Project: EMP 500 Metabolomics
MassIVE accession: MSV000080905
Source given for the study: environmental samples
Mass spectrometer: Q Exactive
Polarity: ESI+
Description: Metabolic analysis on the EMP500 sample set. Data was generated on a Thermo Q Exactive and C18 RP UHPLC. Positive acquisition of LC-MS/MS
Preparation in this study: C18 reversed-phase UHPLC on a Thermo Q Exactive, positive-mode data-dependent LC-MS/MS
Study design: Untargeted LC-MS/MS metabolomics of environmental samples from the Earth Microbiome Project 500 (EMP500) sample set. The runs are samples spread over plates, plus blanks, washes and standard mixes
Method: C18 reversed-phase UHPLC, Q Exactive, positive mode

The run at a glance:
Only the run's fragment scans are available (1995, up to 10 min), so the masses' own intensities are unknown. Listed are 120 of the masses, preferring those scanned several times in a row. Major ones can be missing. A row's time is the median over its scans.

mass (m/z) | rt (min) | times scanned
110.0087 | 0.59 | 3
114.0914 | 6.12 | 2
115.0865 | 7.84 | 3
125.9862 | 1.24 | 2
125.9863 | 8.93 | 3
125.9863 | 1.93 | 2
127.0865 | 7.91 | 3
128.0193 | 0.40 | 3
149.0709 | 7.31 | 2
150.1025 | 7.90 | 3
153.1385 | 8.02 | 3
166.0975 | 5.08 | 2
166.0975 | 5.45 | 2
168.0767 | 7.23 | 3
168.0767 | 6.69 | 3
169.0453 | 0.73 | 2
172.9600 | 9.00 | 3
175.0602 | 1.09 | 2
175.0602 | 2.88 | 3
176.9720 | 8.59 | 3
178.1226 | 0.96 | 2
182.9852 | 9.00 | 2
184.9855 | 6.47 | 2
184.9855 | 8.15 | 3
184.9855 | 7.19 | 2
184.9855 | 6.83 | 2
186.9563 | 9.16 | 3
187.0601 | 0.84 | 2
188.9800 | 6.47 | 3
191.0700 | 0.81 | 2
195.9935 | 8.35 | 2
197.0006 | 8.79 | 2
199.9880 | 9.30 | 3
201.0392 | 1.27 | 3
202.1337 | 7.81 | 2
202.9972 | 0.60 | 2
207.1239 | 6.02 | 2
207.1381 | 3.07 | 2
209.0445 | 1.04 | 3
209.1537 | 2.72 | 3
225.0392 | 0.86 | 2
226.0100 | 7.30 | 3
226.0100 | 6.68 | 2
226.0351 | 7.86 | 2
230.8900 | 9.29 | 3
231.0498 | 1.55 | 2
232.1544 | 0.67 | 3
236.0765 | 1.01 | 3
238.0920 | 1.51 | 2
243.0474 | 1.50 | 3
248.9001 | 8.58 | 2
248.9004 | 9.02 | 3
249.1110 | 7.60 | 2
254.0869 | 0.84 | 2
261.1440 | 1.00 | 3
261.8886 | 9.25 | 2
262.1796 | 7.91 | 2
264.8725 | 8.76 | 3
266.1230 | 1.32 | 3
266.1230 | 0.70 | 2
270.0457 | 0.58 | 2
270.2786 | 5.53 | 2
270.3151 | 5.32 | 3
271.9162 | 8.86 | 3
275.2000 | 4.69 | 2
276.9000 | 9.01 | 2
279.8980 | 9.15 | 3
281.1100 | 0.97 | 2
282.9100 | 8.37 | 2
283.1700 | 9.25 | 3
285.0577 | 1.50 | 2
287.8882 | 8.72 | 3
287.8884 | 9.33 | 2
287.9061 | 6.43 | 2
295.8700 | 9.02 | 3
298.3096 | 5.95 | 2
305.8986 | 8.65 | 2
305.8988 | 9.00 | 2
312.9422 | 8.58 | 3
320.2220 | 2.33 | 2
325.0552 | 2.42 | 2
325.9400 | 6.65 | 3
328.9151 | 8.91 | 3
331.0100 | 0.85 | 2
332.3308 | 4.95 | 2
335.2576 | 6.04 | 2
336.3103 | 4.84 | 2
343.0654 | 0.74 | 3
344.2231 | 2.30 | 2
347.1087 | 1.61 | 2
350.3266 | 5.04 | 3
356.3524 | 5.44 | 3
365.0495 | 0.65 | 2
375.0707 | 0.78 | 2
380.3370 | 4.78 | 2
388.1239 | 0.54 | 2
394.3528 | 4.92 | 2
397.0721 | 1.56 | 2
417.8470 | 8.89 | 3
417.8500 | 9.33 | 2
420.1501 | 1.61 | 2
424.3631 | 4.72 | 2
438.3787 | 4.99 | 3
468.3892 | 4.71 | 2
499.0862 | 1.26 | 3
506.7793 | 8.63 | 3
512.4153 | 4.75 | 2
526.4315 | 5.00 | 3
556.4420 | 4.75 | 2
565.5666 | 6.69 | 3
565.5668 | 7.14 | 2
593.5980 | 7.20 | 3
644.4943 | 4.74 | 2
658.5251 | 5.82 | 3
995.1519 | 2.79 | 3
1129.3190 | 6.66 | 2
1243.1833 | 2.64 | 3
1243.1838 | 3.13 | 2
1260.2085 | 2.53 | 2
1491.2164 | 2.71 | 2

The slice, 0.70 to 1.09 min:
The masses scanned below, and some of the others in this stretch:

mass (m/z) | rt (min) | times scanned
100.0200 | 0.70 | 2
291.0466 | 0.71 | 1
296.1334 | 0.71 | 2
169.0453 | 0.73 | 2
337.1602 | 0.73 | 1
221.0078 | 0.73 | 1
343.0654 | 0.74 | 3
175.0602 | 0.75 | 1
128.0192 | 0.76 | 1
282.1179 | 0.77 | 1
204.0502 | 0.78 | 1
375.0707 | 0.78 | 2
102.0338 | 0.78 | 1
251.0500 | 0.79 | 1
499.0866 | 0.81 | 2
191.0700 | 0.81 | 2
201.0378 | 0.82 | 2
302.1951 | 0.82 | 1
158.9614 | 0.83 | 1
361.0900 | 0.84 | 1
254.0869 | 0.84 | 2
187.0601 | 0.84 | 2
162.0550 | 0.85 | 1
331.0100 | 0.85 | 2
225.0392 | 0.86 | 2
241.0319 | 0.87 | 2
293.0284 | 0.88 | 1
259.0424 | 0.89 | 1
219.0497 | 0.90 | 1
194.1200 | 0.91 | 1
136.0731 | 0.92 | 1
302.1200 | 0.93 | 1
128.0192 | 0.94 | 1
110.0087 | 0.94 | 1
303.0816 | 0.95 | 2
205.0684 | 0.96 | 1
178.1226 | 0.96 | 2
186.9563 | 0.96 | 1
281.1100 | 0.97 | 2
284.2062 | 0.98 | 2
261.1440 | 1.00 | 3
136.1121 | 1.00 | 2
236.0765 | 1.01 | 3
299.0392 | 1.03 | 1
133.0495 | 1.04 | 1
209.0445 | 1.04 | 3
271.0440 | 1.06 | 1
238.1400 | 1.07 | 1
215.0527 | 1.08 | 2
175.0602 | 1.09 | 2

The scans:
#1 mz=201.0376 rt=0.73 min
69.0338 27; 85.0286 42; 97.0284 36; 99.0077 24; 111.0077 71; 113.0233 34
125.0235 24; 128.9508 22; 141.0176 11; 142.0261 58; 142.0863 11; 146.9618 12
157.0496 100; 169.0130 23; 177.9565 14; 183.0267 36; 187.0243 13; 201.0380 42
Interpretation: C8H9O6+; most likely C8H8O6 as [M+H]+. No structure assigned.
Peak formulas, by exact mass: 201.0380: C8H9O6+ (precursor) | 187.0243: C7H7O6+ (CH2 lost) | 169.0130: C7H5O5+ (CH4O lost) | 157.0496: C7H9O4+ (CO2 lost) | 142.0261: C6H6O4+• | 141.0176: C6H5O4+ (C2H4O2 lost) | 125.0235: C6H5O3+ (C2H4O3 lost) | 113.0233: C5H5O3+ (C3H4O3 lost) | 111.0077: C5H3O3+ (C3H6O3 lost) | 99.0077: C4H3O3+ | 97.0284: C5H5O2+ | 85.0286: C4H5O2+ | 69.0338: C4H5O+

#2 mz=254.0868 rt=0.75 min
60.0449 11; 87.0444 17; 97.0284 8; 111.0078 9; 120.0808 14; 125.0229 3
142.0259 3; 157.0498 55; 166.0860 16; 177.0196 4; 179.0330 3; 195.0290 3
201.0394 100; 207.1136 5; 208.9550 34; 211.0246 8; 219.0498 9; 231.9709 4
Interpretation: Tentative composition C8H16NO8+. Another ion of the same compound would help confirm this.
Peak formulas, by exact mass: 219.0498: C8H11O7+ (H2O + NH3 lost) | 201.0394: C8H9O6+ (2 H2O + NH3 lost) | 157.0498: C7H9O4+ | 111.0078: C5H3O3+ | 97.0284: C5H5O2+ | 87.0444: C4H7O2+ | 60.0449: C2H6NO+

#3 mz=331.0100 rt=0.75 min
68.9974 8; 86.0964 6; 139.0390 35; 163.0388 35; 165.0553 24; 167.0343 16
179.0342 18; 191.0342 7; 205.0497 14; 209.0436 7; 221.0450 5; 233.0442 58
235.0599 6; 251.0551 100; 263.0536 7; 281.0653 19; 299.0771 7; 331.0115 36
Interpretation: C12H11O9S+; most likely C12H10O9S as [M+H]+. No structure assigned. Class: Organic sulfuric acids and derivatives.
Possible structures for C12H10O9S [M+H]+ (probability): O=S(=O)(O)Oc1cc(O)c(-c2c(O)cc(O)cc2O)c(O)c1, p=0.41 | O=S(=O)(O)Oc1cc(O)cc(O)c1-c1c(O)cc(O)cc1O (in silico), p=0.08 | none of these, p=0.51
Peak formulas, by exact mass: 331.0115: C12H11O9S+ (precursor) | 251.0551: C12H11O6+ (SO3 lost) | 235.0599: C12H11O5+ (O4S lost) | 233.0442: C12H9O5+ (H2O4S lost) | 221.0450: C11H9O5+ | 209.0436: C10H9O5+ | 205.0497: C11H9O4+ | 191.0342: C10H7O4+ | 179.0342: C9H7O4+ | 167.0343: C8H7O4+ | 165.0553: C9H9O3+ | 163.0388: C9H7O3+ | 139.0390: C7H7O3+ | 68.9974: C3HO2+

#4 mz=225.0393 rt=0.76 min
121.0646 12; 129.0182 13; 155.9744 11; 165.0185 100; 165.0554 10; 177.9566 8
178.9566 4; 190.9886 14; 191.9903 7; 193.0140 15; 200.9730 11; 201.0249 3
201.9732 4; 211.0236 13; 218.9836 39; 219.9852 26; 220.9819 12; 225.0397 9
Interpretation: C10H9O6+; most likely C10H8O6 as [M+H]+. No structure assigned.
Peak formulas, by exact mass: 225.0397: C10H9O6+ (precursor) | 211.0236: C9H7O6+ (CH2 lost) | 193.0140: C9H5O5+ (CH4O lost) | 165.0185: C8H5O4+ (C2H4O2 lost) | 129.0182: C5H5O4+ (C5H4O2 lost)

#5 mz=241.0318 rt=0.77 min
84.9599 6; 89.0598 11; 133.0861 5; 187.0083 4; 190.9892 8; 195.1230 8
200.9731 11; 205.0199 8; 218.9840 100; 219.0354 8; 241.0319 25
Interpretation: Ion formula C8H10NaO7+; adduct and structure open. Another ion of the same compound would help confirm this. Some main peaks are unassigned, so the spectrum may be mixed.

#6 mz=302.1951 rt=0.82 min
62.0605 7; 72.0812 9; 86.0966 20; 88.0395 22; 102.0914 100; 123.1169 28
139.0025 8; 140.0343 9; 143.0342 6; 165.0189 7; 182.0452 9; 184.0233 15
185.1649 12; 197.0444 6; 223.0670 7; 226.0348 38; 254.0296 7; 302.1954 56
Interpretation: Tentative composition C15H28NO5+.
Possible structures for C15H27NO5 [M+H]+ (probability): CC1(C)CC(OC(=O)CCC(=O)O)CC(C)(C)N1CCO, p=0.21 | none of these, p=0.79
Peak formulas, by exact mass: 302.1954: C15H28NO5+ (precursor) | 143.0342: C6H7O4+ | 140.0343: C6H6NO3+ | 123.1169: C9H15+ | 102.0914: C5H12NO+ | 88.0395: C3H6NO2+ | 86.0966: C5H12N+ | 72.0812: C4H10N+ | 62.0605: C2H8NO+

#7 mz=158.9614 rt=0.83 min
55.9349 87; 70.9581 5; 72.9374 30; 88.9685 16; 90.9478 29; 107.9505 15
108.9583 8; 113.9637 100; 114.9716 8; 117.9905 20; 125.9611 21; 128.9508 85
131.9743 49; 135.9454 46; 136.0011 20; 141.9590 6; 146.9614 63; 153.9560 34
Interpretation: Reads as salt cluster ion.

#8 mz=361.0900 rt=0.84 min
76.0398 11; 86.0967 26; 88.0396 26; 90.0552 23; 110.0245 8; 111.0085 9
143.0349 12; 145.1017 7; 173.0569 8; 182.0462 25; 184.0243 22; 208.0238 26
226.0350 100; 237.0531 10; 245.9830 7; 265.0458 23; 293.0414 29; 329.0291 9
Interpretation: Fragments with one fitting formula: 145.1017 C11H13+, 111.0085 C5H3O3+, 110.0245 C5H4NO2+, 90.0552 C3H8NO2+, 88.0396 C3H6NO2+, 86.0967 C5H12N+, 76.0398 C2H6NO2+. Possible markers: 86.0967 (leucine or isoleucine immonium). Tentative formulas, best first: C12H18N4O7P+ 0.13.

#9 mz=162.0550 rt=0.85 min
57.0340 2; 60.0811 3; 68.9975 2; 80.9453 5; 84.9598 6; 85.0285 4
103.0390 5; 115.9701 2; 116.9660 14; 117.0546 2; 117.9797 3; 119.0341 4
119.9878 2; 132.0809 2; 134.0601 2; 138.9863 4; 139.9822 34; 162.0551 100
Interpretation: Tentative composition C9H8NO2+.

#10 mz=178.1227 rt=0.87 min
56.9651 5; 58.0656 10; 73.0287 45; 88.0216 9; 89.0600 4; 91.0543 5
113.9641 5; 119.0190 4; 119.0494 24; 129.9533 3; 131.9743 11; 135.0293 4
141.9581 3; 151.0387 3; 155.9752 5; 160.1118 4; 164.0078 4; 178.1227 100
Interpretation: Tentative composition C11H16NO+.

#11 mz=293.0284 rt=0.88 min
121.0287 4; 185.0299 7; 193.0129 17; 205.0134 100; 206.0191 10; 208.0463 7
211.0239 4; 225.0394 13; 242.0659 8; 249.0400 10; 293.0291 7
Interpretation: Tentative composition C13H9O8+.
Peak formulas, by exact mass: 293.0291: C13H9O8+ (precursor) | 249.0400: C12H9O6+ (CO2 lost) | 211.0239: C9H7O6+ (C4H2O2 lost) | 193.0129: C9H5O5+ | 121.0287: C7H5O2+

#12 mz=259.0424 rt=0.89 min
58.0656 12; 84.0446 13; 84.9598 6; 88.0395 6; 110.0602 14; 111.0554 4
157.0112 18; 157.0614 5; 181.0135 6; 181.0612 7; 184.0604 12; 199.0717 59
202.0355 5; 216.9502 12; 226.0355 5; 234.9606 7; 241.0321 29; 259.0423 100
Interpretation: Tentative composition C8H12NaO8+. Another ion of the same compound would help confirm this.

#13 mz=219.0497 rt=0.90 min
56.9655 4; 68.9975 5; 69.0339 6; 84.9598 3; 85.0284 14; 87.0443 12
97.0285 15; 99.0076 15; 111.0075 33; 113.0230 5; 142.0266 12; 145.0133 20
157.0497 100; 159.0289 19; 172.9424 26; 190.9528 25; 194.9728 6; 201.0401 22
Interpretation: Ion formula C8H11O7+; adduct and structure open.
Peak formulas, by exact mass: 201.0401: C8H9O6+ (H2O lost) | 159.0289: C6H7O5+ (C2H4O2 lost) | 157.0497: C7H9O4+ (CH2O3 lost) | 145.0133: C5H5O5+ (C3H6O2 lost) | 142.0266: C6H6O4+• | 113.0230: C5H5O3+ | 111.0075: C5H3O3+ | 99.0076: C4H3O3+ | 97.0285: C5H5O2+ | 87.0443: C4H7O2+ | 85.0284: C4H5O2+ | 69.0339: C4H5O+ | 68.9975: C3HO2+

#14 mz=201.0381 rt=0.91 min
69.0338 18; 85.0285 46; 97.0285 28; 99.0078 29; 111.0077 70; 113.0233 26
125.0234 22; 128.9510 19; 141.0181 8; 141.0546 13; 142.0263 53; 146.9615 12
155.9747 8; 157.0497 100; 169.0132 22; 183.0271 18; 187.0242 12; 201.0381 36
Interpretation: C8H9O6+; most likely C8H8O6 as [M+H]+. No structure assigned.
Peak formulas, by exact mass: 201.0381: C8H9O6+ (precursor) | 187.0242: C7H7O6+ (CH2 lost) | 169.0132: C7H5O5+ (CH4O lost) | 157.0497: C7H9O4+ (CO2 lost) | 142.0263: C6H6O4+• | 141.0181: C6H5O4+ (C2H4O2 lost) | 125.0234: C6H5O3+ (C2H4O3 lost) | 113.0233: C5H5O3+ (C3H4O3 lost) | 111.0077: C5H3O3+ (C3H6O3 lost) | 99.0078: C4H3O3+ | 97.0285: C5H5O2+ | 85.0285: C4H5O2+ | 69.0338: C4H5O+

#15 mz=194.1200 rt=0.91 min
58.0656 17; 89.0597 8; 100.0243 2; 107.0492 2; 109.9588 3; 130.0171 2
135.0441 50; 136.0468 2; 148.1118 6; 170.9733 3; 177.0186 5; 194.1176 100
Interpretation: C11H16NO2+; most likely C11H15NO2 as [M+H]+. No structure assigned.
Possible structures for C11H15NO2 [M+H]+ (probability): Butyl 4-aminobenzoate, CCCCOC(=O)c1ccc(N)cc1, p=0.20 | pentyl pyridine-4-carboxylate, CCCCCOC(=O)c1ccncc1, p=0.04 | none of these, p=0.76
Peak formulas, by exact mass: 194.1176: C11H16NO2+ (precursor) | 148.1118: C10H14N+ (CH2O2 lost) | 135.0441: C8H7O2+ (C3H9N lost) | 58.0656: C3H8N+

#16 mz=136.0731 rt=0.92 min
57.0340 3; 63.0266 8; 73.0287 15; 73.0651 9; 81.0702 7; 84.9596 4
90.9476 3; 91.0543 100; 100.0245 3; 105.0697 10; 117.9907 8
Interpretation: Ion formula C6H11NNaO+; adduct and structure open. Another ion of the same compound would help confirm this.

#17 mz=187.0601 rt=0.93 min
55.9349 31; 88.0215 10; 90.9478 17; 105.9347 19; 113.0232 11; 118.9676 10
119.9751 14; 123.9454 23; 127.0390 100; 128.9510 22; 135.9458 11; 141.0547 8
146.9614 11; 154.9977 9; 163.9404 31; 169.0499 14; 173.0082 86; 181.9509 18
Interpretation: C8H11O5+; most likely C8H10O5 as [M+H]+. No structure assigned. Some main peaks are unassigned, so the spectrum may be mixed.

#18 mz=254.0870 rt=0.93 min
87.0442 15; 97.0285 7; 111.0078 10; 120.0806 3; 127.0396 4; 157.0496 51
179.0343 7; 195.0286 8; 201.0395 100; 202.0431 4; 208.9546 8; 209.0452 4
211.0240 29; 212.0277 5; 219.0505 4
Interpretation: Ion formula C8H16NO8+; adduct and structure open. Another ion of the same compound would help confirm this.
Peak formulas, by exact mass: 201.0395: C8H9O6+ (2 H2O + NH3 lost) | 157.0496: C7H9O4+ | 111.0078: C5H3O3+ | 97.0285: C5H5O2+ | 87.0442: C4H7O2+

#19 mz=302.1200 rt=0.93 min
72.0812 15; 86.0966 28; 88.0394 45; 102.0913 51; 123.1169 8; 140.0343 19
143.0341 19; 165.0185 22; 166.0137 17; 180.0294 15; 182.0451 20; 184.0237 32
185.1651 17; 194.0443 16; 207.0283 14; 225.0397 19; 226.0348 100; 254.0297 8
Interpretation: Fragments with one fitting formula: 123.1169 C9H15+, 88.0394 C3H6NO2+, 86.0966 C5H12N+, 72.0812 C4H10N+. Possible markers: 86.0966 (leucine or isoleucine immonium).

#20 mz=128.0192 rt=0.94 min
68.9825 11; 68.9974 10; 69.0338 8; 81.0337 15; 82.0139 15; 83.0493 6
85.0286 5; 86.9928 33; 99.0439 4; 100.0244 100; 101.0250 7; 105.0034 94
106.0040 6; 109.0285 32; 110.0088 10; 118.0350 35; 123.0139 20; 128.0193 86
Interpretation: Likely magnesium adduct ion: MgC3H6NO3+.

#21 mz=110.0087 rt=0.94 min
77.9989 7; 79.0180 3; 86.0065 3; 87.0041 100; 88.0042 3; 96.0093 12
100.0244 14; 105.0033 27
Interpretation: Likely magnesium adduct ion: MgC3H4NO2+.

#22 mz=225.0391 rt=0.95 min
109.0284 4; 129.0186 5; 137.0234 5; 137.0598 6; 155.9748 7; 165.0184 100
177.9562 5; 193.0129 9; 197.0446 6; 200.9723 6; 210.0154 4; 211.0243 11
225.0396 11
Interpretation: Ion formula C10H9O6+; adduct and structure open.
Peak formulas, by exact mass: 225.0396: C10H9O6+ (precursor) | 211.0243: C9H7O6+ (CH2 lost) | 197.0446: C9H9O5+ (CO lost) | 193.0129: C9H5O5+ (CH4O lost) | 165.0184: C8H5O4+ (C2H4O2 lost) | 137.0598: C8H9O2+ (C2O4 lost) | 137.0234: C7H5O3+ (C3H4O3 lost) | 129.0186: C5H5O4+ (C5H4O2 lost)

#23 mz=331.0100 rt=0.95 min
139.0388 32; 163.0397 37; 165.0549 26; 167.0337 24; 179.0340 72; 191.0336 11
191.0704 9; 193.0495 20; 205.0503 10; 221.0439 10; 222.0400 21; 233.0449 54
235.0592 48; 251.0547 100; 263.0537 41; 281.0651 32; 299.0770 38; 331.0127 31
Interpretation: C12H11O9S+; most likely C12H10O9S as [M+H]+. No structure assigned. A better scan would help confirm this.
Possible structures for C12H10O9S [M+H]+ (probability): O=S(=O)(O)Oc1cc(O)c(-c2c(O)cc(O)cc2O)c(O)c1, p=0.30 | O=S(=O)(O)Oc1cc(O)cc(O)c1-c1c(O)cc(O)cc1O (in silico), p=0.06 | none of these, p=0.64
Peak formulas, by exact mass: 331.0127: C12H11O9S+ (precursor) | 251.0547: C12H11O6+ (SO3 lost) | 235.0592: C12H11O5+ (O4S lost) | 233.0449: C12H9O5+ (H2O4S lost) | 221.0439: C11H9O5+ | 205.0503: C11H9O4+ | 193.0495: C10H9O4+ | 191.0704: C11H11O3+ | 191.0336: C10H7O4+ | 179.0340: C9H7O4+ | 167.0337: C8H7O4+ | 165.0549: C9H9O3+ | 163.0397: C9H7O3+ | 139.0388: C7H7O3+

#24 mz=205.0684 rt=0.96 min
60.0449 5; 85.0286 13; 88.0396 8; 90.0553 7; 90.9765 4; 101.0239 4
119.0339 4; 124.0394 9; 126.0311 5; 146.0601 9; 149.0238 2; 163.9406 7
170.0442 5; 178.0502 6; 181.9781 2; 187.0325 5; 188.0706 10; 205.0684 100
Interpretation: Tentative composition C6H14NaO6+. A better scan would help confirm this.

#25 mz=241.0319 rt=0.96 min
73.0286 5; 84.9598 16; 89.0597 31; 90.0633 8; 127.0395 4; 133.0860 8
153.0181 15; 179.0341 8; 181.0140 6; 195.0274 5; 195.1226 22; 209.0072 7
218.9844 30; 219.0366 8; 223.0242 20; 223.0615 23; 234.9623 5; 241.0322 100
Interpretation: Ion formula C8H10NaO7+; adduct and structure open. Another ion of the same compound would help confirm this.

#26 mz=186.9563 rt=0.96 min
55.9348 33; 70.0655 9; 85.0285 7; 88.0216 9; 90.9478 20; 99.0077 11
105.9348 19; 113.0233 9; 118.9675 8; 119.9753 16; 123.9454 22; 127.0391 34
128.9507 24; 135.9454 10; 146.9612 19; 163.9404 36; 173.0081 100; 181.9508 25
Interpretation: Reads as inorganic or metal-containing ion.

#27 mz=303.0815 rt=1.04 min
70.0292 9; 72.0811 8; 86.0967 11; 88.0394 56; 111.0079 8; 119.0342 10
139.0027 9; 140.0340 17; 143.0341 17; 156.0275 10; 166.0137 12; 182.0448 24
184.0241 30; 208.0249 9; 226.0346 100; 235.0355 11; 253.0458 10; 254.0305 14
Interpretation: C11H15N2O8+; most likely C11H14N2O8 as [M+H]+. No structure assigned. Class: Carboxylic acids and derivatives.
Peak formulas, by exact mass: 254.0305: C10H8NO7+ | 253.0458: C10H9N2O6+ | 235.0355: C10H7N2O5+ | 226.0346: C9H8NO6+ (C2H7NO2 lost) | 208.0249: C9H6NO5+ | 184.0241: C7H6NO5+ | 182.0448: C8H8NO4+ | 166.0137: C7H4NO4+ | 143.0341: C6H7O4+ | 140.0340: C6H6NO3+ | 119.0342: C4H7O4+ | 111.0079: C5H3O3+ | 88.0394: C3H6NO2+ | 86.0967: C5H12N+ | 72.0811: C4H10N+ | 70.0292: C3H4NO+

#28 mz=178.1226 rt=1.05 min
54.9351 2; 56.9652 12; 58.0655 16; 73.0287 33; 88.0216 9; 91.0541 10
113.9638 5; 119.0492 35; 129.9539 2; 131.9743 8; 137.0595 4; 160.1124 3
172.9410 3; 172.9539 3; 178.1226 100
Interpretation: Tentative composition C11H16NO+.

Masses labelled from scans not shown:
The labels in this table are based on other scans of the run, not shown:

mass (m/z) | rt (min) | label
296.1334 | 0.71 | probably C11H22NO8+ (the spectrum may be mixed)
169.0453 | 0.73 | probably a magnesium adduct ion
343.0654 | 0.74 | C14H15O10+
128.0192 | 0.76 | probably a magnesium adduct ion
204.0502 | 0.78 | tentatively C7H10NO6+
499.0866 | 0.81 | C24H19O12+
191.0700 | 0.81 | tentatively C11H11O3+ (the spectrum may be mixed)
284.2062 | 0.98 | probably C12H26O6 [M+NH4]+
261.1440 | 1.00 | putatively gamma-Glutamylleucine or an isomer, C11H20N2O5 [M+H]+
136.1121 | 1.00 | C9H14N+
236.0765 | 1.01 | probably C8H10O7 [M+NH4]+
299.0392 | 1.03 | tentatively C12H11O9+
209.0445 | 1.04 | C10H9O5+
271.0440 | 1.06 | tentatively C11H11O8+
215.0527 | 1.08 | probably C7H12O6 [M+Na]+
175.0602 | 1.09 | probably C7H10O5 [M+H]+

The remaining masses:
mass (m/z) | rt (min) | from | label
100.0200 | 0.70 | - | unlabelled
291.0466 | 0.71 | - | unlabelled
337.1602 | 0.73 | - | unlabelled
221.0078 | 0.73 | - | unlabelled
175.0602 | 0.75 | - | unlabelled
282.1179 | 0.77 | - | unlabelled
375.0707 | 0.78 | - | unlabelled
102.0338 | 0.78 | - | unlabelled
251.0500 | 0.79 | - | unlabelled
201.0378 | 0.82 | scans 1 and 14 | probably C8H8O6 [M+H]+
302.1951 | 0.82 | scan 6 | tentatively C15H28NO5+
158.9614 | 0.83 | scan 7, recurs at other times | probably a salt cluster ion (perhaps background, or a peak's tail)
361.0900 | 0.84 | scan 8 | unlabelled
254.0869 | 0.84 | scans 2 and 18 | tentatively C8H16NO8+
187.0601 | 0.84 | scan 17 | probably C8H10O5 [M+H]+ (the spectrum may be mixed)
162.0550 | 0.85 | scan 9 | tentatively C9H8NO2+
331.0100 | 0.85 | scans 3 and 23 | probably C12H10O9S [M+H]+
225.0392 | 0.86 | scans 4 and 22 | probably C10H8O6 [M+H]+
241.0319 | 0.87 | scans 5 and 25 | probably C8H10NaO7+ (the spectrum may be mixed)
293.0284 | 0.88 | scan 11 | tentatively C13H9O8+
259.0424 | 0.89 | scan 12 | tentatively C8H12NaO8+
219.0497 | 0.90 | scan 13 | C8H11O7+
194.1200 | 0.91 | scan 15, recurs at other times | probably C11H15NO2 [M+H]+ (perhaps background, or a peak's tail)
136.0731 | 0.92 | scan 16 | probably C6H11NNaO+
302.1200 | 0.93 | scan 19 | unlabelled
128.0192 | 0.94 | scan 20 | probably a magnesium adduct ion
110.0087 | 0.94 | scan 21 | probably a magnesium adduct ion
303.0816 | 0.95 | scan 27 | probably C11H14N2O8 [M+H]+
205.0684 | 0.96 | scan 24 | tentatively C6H14NaO6+
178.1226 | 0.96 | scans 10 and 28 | tentatively C11H16NO+
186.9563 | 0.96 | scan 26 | probably an inorganic or metal-containing ion
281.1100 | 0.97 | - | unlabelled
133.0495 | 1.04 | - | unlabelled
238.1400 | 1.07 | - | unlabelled